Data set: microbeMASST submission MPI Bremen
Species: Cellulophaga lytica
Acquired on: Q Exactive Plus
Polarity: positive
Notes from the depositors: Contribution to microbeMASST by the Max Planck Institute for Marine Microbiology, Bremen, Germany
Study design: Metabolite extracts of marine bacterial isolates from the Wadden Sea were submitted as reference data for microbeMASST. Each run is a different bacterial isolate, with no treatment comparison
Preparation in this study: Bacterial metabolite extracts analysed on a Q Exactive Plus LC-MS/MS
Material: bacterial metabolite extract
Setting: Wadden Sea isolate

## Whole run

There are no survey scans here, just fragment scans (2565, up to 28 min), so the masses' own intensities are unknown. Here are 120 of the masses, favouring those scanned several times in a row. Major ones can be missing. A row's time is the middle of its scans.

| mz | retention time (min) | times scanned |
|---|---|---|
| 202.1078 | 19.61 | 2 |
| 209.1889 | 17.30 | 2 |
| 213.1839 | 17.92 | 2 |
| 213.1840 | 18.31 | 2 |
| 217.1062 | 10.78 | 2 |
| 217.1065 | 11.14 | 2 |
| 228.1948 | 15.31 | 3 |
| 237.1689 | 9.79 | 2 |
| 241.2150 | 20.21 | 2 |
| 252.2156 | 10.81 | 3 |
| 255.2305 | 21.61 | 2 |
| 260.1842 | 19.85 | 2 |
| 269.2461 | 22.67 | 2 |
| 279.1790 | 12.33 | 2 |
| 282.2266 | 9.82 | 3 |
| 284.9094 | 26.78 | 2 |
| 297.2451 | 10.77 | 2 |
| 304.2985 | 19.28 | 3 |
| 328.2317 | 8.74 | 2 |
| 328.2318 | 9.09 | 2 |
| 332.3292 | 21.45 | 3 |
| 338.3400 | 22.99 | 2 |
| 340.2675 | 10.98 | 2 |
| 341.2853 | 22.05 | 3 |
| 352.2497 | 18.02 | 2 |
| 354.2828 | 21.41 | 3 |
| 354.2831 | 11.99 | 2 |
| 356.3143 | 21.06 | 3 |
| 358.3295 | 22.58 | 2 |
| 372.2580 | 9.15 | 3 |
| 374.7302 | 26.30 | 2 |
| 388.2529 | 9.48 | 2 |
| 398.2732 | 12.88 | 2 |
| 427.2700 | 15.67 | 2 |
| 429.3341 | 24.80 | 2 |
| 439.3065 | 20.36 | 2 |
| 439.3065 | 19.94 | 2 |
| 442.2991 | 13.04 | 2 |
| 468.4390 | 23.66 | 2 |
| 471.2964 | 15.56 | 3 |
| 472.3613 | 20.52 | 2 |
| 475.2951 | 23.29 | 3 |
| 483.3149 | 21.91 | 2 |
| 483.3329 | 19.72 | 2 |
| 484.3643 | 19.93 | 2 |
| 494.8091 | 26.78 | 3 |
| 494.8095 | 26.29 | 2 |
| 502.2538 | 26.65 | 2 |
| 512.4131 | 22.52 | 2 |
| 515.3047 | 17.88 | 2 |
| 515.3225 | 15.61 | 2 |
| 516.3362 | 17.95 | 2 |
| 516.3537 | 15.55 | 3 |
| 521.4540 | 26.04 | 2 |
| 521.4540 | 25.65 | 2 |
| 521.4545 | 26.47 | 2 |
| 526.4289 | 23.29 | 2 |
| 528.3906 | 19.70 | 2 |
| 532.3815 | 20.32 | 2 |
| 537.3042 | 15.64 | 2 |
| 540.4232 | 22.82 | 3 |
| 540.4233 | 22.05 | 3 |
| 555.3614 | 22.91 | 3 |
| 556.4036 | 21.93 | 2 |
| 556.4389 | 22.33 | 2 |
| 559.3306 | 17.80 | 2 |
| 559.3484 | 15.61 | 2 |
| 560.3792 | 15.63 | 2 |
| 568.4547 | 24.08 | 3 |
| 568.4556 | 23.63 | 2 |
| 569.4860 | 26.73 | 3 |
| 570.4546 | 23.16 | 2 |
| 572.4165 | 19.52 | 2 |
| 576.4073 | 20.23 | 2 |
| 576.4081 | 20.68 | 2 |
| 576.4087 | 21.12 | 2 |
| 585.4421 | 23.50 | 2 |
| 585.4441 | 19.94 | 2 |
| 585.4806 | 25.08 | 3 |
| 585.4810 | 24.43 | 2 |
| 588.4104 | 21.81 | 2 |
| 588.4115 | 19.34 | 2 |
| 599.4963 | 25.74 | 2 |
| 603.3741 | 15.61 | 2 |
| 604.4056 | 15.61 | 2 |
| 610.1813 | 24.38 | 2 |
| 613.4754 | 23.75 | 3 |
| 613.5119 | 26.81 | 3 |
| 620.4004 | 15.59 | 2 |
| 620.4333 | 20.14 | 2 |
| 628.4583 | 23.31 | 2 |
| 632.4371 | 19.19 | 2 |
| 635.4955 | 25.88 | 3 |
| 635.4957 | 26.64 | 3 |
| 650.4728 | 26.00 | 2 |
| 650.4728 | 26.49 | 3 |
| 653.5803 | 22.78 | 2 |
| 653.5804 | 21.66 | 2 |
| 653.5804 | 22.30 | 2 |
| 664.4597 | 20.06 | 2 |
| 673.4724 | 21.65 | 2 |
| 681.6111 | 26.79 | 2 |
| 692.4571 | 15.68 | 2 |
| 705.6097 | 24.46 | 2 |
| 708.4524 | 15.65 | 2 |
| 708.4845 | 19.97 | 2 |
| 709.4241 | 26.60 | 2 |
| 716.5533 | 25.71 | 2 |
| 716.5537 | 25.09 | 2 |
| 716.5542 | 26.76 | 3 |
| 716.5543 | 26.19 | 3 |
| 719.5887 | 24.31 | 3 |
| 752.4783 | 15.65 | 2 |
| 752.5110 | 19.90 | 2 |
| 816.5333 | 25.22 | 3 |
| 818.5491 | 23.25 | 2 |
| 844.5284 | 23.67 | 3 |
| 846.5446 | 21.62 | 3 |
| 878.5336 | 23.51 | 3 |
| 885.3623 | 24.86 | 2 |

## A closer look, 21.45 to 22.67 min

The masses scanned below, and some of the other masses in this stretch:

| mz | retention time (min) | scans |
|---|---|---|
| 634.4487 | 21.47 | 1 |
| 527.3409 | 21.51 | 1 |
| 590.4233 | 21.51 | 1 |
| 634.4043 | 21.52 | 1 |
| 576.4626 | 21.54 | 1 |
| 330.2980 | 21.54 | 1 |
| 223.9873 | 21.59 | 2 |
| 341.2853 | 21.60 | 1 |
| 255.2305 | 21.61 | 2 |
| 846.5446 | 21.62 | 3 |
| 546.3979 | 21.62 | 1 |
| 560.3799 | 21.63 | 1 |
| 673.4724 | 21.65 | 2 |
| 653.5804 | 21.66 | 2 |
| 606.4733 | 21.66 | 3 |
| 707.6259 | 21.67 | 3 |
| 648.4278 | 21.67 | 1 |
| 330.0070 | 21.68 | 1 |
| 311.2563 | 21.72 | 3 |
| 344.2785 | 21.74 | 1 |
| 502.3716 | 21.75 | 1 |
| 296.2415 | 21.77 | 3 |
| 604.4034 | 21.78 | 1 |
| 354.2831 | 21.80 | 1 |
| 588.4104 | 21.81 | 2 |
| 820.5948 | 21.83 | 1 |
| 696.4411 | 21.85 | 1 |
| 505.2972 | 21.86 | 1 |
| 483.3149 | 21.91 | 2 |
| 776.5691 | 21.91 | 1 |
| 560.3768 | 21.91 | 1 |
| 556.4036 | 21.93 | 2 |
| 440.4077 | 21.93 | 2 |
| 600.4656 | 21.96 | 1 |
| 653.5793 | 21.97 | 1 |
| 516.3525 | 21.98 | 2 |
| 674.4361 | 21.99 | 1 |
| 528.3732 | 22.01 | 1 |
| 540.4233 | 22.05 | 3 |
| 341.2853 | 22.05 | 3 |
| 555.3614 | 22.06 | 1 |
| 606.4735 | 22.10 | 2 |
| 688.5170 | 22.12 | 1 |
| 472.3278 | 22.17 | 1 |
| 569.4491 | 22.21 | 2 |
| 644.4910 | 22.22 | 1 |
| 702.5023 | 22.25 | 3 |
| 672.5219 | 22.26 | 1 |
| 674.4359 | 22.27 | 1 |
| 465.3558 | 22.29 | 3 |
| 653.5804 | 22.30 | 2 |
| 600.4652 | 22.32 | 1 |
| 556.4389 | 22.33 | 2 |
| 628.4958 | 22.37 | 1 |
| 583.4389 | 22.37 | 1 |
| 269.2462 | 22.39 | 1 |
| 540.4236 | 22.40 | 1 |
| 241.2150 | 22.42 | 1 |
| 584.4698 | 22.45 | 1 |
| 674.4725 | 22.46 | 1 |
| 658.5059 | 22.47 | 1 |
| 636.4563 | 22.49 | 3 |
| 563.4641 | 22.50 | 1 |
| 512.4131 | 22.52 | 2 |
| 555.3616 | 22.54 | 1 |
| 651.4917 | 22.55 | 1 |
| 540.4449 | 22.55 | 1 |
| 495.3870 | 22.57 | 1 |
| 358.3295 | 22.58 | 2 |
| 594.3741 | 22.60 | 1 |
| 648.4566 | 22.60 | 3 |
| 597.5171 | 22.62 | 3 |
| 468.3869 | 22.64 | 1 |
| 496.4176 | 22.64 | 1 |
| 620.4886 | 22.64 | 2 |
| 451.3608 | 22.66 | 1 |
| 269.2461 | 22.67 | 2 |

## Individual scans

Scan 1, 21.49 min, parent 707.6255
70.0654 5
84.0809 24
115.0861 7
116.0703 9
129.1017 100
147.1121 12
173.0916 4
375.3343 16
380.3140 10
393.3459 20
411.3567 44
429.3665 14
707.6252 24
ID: Fragment formulas: 411.3567 C24H47N2O3+, 393.3459 C24H45N2O2+, 129.1017 C6H13N2O+, 84.0809 C5H10N+. Best ion formula, uncertain: C43H83N2O5+.

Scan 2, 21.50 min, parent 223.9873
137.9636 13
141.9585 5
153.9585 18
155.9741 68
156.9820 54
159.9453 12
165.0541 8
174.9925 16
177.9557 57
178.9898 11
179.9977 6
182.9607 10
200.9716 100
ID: Likely inorganic or metal-containing ion.

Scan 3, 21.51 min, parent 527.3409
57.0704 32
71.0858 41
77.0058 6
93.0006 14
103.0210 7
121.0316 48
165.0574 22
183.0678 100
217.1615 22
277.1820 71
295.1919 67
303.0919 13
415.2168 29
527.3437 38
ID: Fragment formulas: 277.1820 C14H29O3S+, 183.0678 C6H15O4S+. Best ion formula, uncertain: C26H55O6S2+.

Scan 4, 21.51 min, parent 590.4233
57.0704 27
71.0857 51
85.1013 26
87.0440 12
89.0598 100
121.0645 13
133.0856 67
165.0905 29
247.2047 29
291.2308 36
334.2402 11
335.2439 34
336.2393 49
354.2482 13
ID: Assigned product ions: 291.2308 C19H31O2+, 247.2047 C17H27O+, 165.0905 C10H13O2+, 85.1013 C6H13+, 71.0857 C5H11+, 57.0704 C4H9+. Tentatively CCCCCCCCCc1ccc(OCCOCCOCCOCCOCCOCCOCCOCCO)cc1 (C31H56O9, [M+NH4]+).
Ranked candidates for C31H56O9 [M+NH4]+:
  CCCCCCCCCc1ccc(OCCOCCOCCOCCOCCOCCOCCOCCO)cc1 0.65
  CCCCCCCCCc1ccccc1OCCOCCOCCOCCOCCOCCOCCOCCO 0.05
  CCCCCCC(C)(C)c1ccc(OCCOCCOCCOCCOCCOCCOCCOCCO)cc1 0.03
  CCC(C)CCC(CC)c1ccc(OCCOCCOCCOCCOCCOCCOCCOCCO)cc1 0.03
  not listed 0.24

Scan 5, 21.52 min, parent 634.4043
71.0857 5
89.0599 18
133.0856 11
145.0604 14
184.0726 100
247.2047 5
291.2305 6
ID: Fragments: 291.2305 C19H31O2+, 184.0726 C5H15NO4P+, 71.0857 C5H11+. Probably PS O-26:2, C32H60NO9P, as [M+H]+.

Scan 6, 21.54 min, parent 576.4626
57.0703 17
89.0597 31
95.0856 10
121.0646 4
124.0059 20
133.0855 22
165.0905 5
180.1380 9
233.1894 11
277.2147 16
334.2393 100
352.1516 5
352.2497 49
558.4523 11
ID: Assigned ions: 233.1894 C16H25O+, 124.0059 C2H6NO3S+, 57.0703 C4H9+. Ion C32H66NO5S+, likely [M+H]+ of C32H65NO5S; structure open.

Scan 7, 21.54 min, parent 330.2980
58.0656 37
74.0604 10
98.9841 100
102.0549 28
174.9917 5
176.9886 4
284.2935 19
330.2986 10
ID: Assigned product ions: 284.2935 C18H38NO+, 102.0549 C4H8NO2+, 74.0604 C3H8NO+, 58.0656 C3H8N+. Ion C19H40NO3+, likely [M+H]+ of C19H39NO3; structure open. Some main peaks are unassigned, so the spectrum may be mixed.

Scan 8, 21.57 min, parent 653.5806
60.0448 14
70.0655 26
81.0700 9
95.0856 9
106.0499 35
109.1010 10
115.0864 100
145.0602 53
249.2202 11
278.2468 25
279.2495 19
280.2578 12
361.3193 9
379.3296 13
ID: Peaks explained: 145.0602 C5H9N2O3+, 115.0864 C5H11N2O+. Ion C39H77N2O5+, likely [M+H]+ of C39H76N2O5; structure open. Class: Carboxylic acids and derivatives.
Ranked candidates for C39H76N2O5 [M+H]+:
  CCCCCCCCCCCCCCCC(=O)OC(CCCCCCCCC)CCCCCCCC(=O)NC(CCCN)C(=O)O 0.09
  CCCCCCCCCCCCCCCC(=O)OC(CCCCCCCCCCCCCCC)CC(=O)NC(CCCN)C(=O)O 0.05
  not listed 0.86

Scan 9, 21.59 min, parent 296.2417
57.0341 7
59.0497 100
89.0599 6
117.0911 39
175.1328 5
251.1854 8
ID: Fragment formulas: 117.0911 C6H13O2+, 59.0497 C3H7O+. Ion C14H34NO5+, likely [M+NH4]+ of C14H30O5; structure open.
Ranked candidates for C14H30O5 [M+NH4]+:
  CCOCC(C)OCC(C)OCC(C)OCC(C)O 0.27
  2-[2-[2-(2-ethoxypropoxy)propoxy]propoxy]propan-1-ol, CCOC(C)COC(C)COC(C)COC(C)CO 0.08
  CCOCCCOCCCOCCCOCCCO (in silico) 0.03
  not listed 0.62

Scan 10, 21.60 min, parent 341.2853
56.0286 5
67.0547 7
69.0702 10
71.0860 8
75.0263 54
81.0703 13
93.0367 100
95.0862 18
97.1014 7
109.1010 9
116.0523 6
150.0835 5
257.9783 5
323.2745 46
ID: Low-mass fragments fit 109.1010 C8H13+, 97.1014 C7H13+, 81.0703 C6H9+, 71.0860 C5H11+, 69.0702 C5H9+.

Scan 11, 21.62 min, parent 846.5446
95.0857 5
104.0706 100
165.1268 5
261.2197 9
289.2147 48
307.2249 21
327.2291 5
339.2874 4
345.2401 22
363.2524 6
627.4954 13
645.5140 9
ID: Low-mass fragments fit 165.1268 C11H17O+, 104.0706 C4H10NO2+.

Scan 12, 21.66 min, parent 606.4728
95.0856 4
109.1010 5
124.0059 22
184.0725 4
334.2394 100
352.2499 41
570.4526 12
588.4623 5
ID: Fragment formulas: 570.4526 C33H64NO4S+, 352.2499 C17H38NO4S+, 124.0059 C2H6NO3S+, 109.1010 C8H13+. Ion C33H68NO6S+, likely [M+H]+ of C33H67NO6S; structure open.

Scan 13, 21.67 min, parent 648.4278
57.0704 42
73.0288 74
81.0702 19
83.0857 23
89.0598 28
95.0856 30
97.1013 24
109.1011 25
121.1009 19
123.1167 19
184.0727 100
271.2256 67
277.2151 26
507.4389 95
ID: Low-mass fragments fit 109.1011 C8H13+, 97.1013 C7H13+, 95.0856 C7H11+, 89.0598 C4H9O2+, 73.0288 C3H5O2+. Commonly read as 89.0598 (polyethylene glycol unit), though other structures fit.

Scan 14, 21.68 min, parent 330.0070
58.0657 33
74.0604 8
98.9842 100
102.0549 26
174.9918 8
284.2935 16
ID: Low-mass fragments fit 102.0549 C4H8NO2+, 74.0604 C3H8NO+.

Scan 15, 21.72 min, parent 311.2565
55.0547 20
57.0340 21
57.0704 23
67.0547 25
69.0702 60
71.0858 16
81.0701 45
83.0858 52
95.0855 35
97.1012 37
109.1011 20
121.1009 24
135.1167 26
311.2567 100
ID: Assigned product ions: 97.1012 C7H13+, 83.0858 C6H11+, 81.0701 C6H9+, 69.0702 C5H9+. A weak lead: MG 16:1, C19H36O4, [M+H-H2O]+.

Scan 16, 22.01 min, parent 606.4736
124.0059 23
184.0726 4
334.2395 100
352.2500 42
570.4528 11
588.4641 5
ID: Assigned product ions: 352.2500 C17H38NO4S+, 334.2395 C17H36NO3S+, 124.0059 C2H6NO3S+. Ion C33H68NO6S+, likely [M+H]+ of C33H67NO6S; structure open.
Ranked candidates for C33H67NO6S [M+H]+:
  CC(C)CCCCCCCCCCCC(O)C(=O)NC(CS(=O)(=O)O)C(O)CCCCCCCCCCCC(C)C (in silico) 0.07
  CCCCCCCCCCCCCCC(O)C(=O)NC(CS(=O)(=O)O)C(O)CCCCCCCCCCCCCC 0.04
  not listed 0.89

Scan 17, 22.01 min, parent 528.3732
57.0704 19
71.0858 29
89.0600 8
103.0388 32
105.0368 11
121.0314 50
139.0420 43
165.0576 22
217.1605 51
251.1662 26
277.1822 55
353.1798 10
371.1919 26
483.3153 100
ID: Fragments: 483.3153 C24H51O5S2+, 371.1919 C16H35O5S2+, 139.0420 C4H11O3S+, 121.0314 C4H9O2S+, 103.0388 C4H7O3+, 71.0858 C5H11+. Best ion formula, uncertain: C26H58NO5S2+.
Ranked candidates for C26H54O5S2 [M+NH4]+:
  CCCCCCCCCCS(=O)CCOCCOCCS(=O)(=O)CCCCCCCCCC (in silico) 0.19
  not listed 0.81

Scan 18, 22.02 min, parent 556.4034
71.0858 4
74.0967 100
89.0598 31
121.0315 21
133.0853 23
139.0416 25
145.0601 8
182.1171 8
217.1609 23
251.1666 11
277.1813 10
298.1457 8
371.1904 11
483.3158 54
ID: Best ion formula, uncertain: C27H58NO10+. The call may need more than this one scan.

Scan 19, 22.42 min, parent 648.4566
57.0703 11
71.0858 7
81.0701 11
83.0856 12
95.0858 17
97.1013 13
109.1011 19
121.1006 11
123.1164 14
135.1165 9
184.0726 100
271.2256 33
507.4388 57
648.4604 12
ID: Peaks explained: 507.4388 C32H59O4+, 271.2256 C16H31O3+, 184.0726 C5H15NO4P+. The ion is C34H67NO8P+.

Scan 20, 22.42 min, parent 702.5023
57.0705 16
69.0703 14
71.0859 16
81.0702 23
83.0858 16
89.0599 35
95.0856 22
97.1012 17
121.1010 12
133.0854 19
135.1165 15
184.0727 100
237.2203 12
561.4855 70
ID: Peaks explained: 561.4855 C36H65O4+, 184.0727 C5H15NO4P+. The ion is C38H73NO8P+.

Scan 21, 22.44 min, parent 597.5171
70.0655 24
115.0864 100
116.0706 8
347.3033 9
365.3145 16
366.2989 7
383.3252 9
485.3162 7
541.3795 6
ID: Ion C35H69N2O5+, likely [M+H]+ of C35H68N2O5; structure open. Class: Carboxylic acids and derivatives.
Ranked candidates for C35H68N2O5 [M+H]+:
  CC(C)CCCCCCCCCCCC(CC(=O)NC(CCCN)C(=O)O)OC(=O)CCCCCCCCCC(C)C (in silico) 0.13
  CCCCCCCCCCCCC(=O)OC(CCCCCCCC)CCCCCCCC(=O)NC(CCCN)C(=O)O 0.09
  CCCCCCCCCCCCCCC(CC(=O)NC(CCCN)C(=O)O)OC(=O)CCCCCCCCCCCC (in silico) 0.03
  not listed 0.75

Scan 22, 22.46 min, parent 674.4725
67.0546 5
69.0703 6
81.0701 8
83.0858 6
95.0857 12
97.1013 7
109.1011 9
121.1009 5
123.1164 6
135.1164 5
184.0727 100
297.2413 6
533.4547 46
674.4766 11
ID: Fragments: 533.4547 C34H61O4+, 184.0727 C5H15NO4P+. The ion is C36H69NO8P+.

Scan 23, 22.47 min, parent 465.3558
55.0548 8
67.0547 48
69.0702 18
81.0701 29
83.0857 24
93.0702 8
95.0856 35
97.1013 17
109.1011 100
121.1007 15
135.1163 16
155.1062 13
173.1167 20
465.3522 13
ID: The ion is C28H49O5+. May be an in-source fragment.

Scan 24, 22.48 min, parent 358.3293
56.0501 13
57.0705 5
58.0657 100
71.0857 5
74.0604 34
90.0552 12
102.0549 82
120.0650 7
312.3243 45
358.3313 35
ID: Assigned ions: 102.0549 C4H8NO2+, 74.0604 C3H8NO+, 58.0657 C3H8N+, 56.0501 C3H6N+. Ion C21H44NO3+, likely [M+H]+ of C21H43NO3; structure open.

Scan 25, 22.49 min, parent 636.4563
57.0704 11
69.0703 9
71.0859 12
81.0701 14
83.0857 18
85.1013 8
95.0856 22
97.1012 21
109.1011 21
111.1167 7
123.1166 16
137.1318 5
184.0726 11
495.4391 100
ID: Fragments: 495.4391 C31H59O4+, 123.1166 C9H15+, 109.1011 C8H13+, 97.1012 C7H13+, 95.0856 C7H11+, 83.0857 C6H11+. The ion is C33H67NO8P+.

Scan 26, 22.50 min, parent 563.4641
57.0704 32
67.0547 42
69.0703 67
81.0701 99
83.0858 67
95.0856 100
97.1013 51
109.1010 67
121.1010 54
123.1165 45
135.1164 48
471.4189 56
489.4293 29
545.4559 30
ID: Peaks explained: 109.1010 C8H13+, 95.0856 C7H11+, 81.0701 C6H9+, 69.0703 C5H9+. Best ion formula, uncertain: C35H63O5+.

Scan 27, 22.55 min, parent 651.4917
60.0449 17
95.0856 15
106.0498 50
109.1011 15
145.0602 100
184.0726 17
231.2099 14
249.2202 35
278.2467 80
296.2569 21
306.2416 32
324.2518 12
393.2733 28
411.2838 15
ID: Fragments: 278.2467 C18H32NO+, 145.0602 C5H9N2O3+, 106.0498 C3H8NO3+. Ion C37H67N2O7+, likely [M+H]+ of C37H66N2O7; structure open.

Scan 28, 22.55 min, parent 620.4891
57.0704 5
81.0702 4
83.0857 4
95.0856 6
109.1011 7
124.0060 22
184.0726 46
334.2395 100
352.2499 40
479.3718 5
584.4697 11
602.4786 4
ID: Assigned ions: 352.2499 C17H38NO4S+, 334.2395 C17H36NO3S+, 124.0060 C2H6NO3S+. C34H70NO6S+ fits the precursor's mass; [M+H]+ of C34H69NO6S. Structure not assigned.

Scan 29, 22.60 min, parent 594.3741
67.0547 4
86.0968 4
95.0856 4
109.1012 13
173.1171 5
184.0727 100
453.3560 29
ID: Fragments: 453.3560 C27H49O5+, 184.0727 C5H15NO4P+, 109.1012 C8H13+. The ion is C29H57NO9P+.

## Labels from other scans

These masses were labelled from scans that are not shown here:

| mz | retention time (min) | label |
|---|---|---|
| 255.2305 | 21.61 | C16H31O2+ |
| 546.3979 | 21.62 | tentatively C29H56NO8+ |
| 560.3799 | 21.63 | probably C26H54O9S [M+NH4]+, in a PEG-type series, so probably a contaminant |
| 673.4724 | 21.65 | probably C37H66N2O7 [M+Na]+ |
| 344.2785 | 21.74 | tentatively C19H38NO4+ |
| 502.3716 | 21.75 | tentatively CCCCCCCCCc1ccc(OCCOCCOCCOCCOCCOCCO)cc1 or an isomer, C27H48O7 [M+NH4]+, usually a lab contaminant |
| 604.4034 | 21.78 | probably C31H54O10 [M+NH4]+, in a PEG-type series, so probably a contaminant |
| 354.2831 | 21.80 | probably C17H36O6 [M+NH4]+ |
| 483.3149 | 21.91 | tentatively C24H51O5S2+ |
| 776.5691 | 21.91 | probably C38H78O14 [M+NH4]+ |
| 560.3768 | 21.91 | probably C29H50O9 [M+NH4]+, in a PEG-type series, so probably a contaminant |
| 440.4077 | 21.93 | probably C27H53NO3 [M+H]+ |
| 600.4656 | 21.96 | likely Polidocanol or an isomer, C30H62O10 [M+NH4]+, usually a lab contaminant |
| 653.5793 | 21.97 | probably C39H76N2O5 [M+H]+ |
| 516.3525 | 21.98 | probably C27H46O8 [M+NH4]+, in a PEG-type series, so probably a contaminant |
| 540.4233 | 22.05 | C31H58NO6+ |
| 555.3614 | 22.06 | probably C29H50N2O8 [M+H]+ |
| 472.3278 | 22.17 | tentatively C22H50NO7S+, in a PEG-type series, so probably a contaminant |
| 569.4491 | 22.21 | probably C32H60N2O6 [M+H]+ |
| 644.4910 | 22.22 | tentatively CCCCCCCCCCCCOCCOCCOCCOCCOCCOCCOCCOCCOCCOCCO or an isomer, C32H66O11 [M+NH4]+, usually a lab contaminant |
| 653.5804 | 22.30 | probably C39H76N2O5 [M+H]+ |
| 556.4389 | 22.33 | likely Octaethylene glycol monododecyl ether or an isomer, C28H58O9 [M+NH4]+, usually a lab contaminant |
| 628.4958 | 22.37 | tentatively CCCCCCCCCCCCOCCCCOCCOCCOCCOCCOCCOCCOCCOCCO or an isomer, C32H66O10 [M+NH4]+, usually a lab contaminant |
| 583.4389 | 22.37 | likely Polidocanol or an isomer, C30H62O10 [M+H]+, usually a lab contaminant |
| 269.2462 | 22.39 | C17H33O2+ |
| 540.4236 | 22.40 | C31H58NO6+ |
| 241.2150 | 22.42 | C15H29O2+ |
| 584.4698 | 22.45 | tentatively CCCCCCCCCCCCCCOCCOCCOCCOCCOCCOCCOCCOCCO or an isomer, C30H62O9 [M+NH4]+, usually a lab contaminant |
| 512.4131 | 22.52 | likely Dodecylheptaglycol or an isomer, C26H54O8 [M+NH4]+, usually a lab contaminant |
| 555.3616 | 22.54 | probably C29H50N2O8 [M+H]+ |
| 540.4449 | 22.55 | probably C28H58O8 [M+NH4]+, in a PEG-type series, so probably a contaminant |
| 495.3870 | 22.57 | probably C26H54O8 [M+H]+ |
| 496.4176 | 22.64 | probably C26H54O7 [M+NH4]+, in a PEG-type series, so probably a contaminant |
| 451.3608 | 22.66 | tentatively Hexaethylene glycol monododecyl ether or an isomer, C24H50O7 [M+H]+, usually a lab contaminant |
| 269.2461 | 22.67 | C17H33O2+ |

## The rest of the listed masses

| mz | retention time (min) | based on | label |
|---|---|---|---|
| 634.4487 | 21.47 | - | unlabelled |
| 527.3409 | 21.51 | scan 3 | tentatively C26H55O6S2+ |
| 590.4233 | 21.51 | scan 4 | tentatively CCCCCCCCCc1ccc(OCCOCCOCCOCCOCCOCCOCCOCCO)cc1, C31H56O9 [M+NH4]+, usually a lab contaminant |
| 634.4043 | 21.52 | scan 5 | likely PS O-26:2, C32H60NO9P [M+H]+ |
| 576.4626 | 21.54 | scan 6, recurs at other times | probably C32H65NO5S [M+H]+ (perhaps background, or a peak's tail) |
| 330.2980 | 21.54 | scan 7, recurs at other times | probably C19H39NO3 [M+H]+ (the spectrum may be mixed) (perhaps background, or a peak's tail) |
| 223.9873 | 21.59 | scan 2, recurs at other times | probably an inorganic or metal-containing ion (perhaps background, or a peak's tail) |
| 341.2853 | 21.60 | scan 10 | unlabelled |
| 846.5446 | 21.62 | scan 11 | unlabelled |
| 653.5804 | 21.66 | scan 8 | probably C39H76N2O5 [M+H]+ |
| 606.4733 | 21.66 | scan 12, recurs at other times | probably C33H67NO6S [M+H]+ (perhaps background, or a peak's tail) |
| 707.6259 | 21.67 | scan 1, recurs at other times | tentatively C43H83N2O5+ (perhaps background, or a peak's tail) |
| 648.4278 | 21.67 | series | probably a PEG-type polymer or detergent, in a series 44.026 Da apart in neutral mass |
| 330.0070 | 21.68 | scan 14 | unlabelled |
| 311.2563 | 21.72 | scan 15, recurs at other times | tentatively MG 16:1, C19H36O4 [M+H-H2O]+ (perhaps background, or a peak's tail) |
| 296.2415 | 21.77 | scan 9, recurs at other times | probably C14H30O5 [M+NH4]+ (perhaps background, or a peak's tail) |
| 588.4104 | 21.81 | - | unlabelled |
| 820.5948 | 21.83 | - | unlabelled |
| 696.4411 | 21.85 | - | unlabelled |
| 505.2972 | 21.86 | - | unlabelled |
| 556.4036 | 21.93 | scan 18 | tentatively C27H58NO10+ |
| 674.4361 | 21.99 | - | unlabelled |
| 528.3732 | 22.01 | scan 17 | tentatively C26H58NO5S2+ |
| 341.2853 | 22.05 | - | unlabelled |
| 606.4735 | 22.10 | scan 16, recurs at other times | probably C33H67NO6S [M+H]+ (perhaps background, or a peak's tail) |
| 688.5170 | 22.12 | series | probably a PEG-type polymer or detergent, in a series 44.026 Da apart in neutral mass |
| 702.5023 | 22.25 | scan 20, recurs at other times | C38H73NO8P+ (perhaps background, or a peak's tail) |
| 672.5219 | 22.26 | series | probably a PEG-type polymer or detergent, in a series 44.026 Da apart in neutral mass |
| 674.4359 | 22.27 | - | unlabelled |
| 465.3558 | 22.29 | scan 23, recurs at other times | probably C28H49O5+ (perhaps background, or a peak's tail) |
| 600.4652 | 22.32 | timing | probably [M+NH4]+ of the molecule that gives 583.4389 (likely Polidocanol or an isomer), usually a lab contaminant |
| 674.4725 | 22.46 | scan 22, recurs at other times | C36H69NO8P+ (perhaps background, or a peak's tail) |
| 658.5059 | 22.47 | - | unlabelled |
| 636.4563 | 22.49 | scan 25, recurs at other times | C33H67NO8P+ (perhaps background, or a peak's tail) |
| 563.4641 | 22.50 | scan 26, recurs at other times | tentatively C35H63O5+ (perhaps background, or a peak's tail) |
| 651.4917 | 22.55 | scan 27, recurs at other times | probably C37H66N2O7 [M+H]+ (perhaps background, or a peak's tail) |
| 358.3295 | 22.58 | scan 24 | probably C21H43NO3 [M+H]+ |
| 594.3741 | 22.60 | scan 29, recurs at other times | C29H57NO9P+ (perhaps background, or a peak's tail) |
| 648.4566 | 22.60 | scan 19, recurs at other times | C34H67NO8P+ (perhaps background, or a peak's tail) |
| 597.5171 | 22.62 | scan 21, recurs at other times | probably C35H68N2O5 [M+H]+ (perhaps background, or a peak's tail) |
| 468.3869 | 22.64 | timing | probably [M+NH4]+ of the molecule that gives 451.3608 (tentatively Hexaethylene glycol monododecyl ether or an isomer), usually a lab contaminant |
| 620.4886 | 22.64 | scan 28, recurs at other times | probably C34H69NO6S [M+H]+ (perhaps background, or a peak's tail) |

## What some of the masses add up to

- At 22.37 min, 2 masses probably come from one molecule, likely Polidocanol or an isomer (C30H62O10), usually a lab contaminant: 583.4389 [M+H]+ and 600.4652 [M+NH4]+.
- At 22.66 min, 2 masses probably come from one molecule, tentatively Hexaethylene glycol monododecyl ether or an isomer (C24H50O7), usually a lab contaminant: 451.3608 [M+H]+ and 468.3869 [M+NH4]+.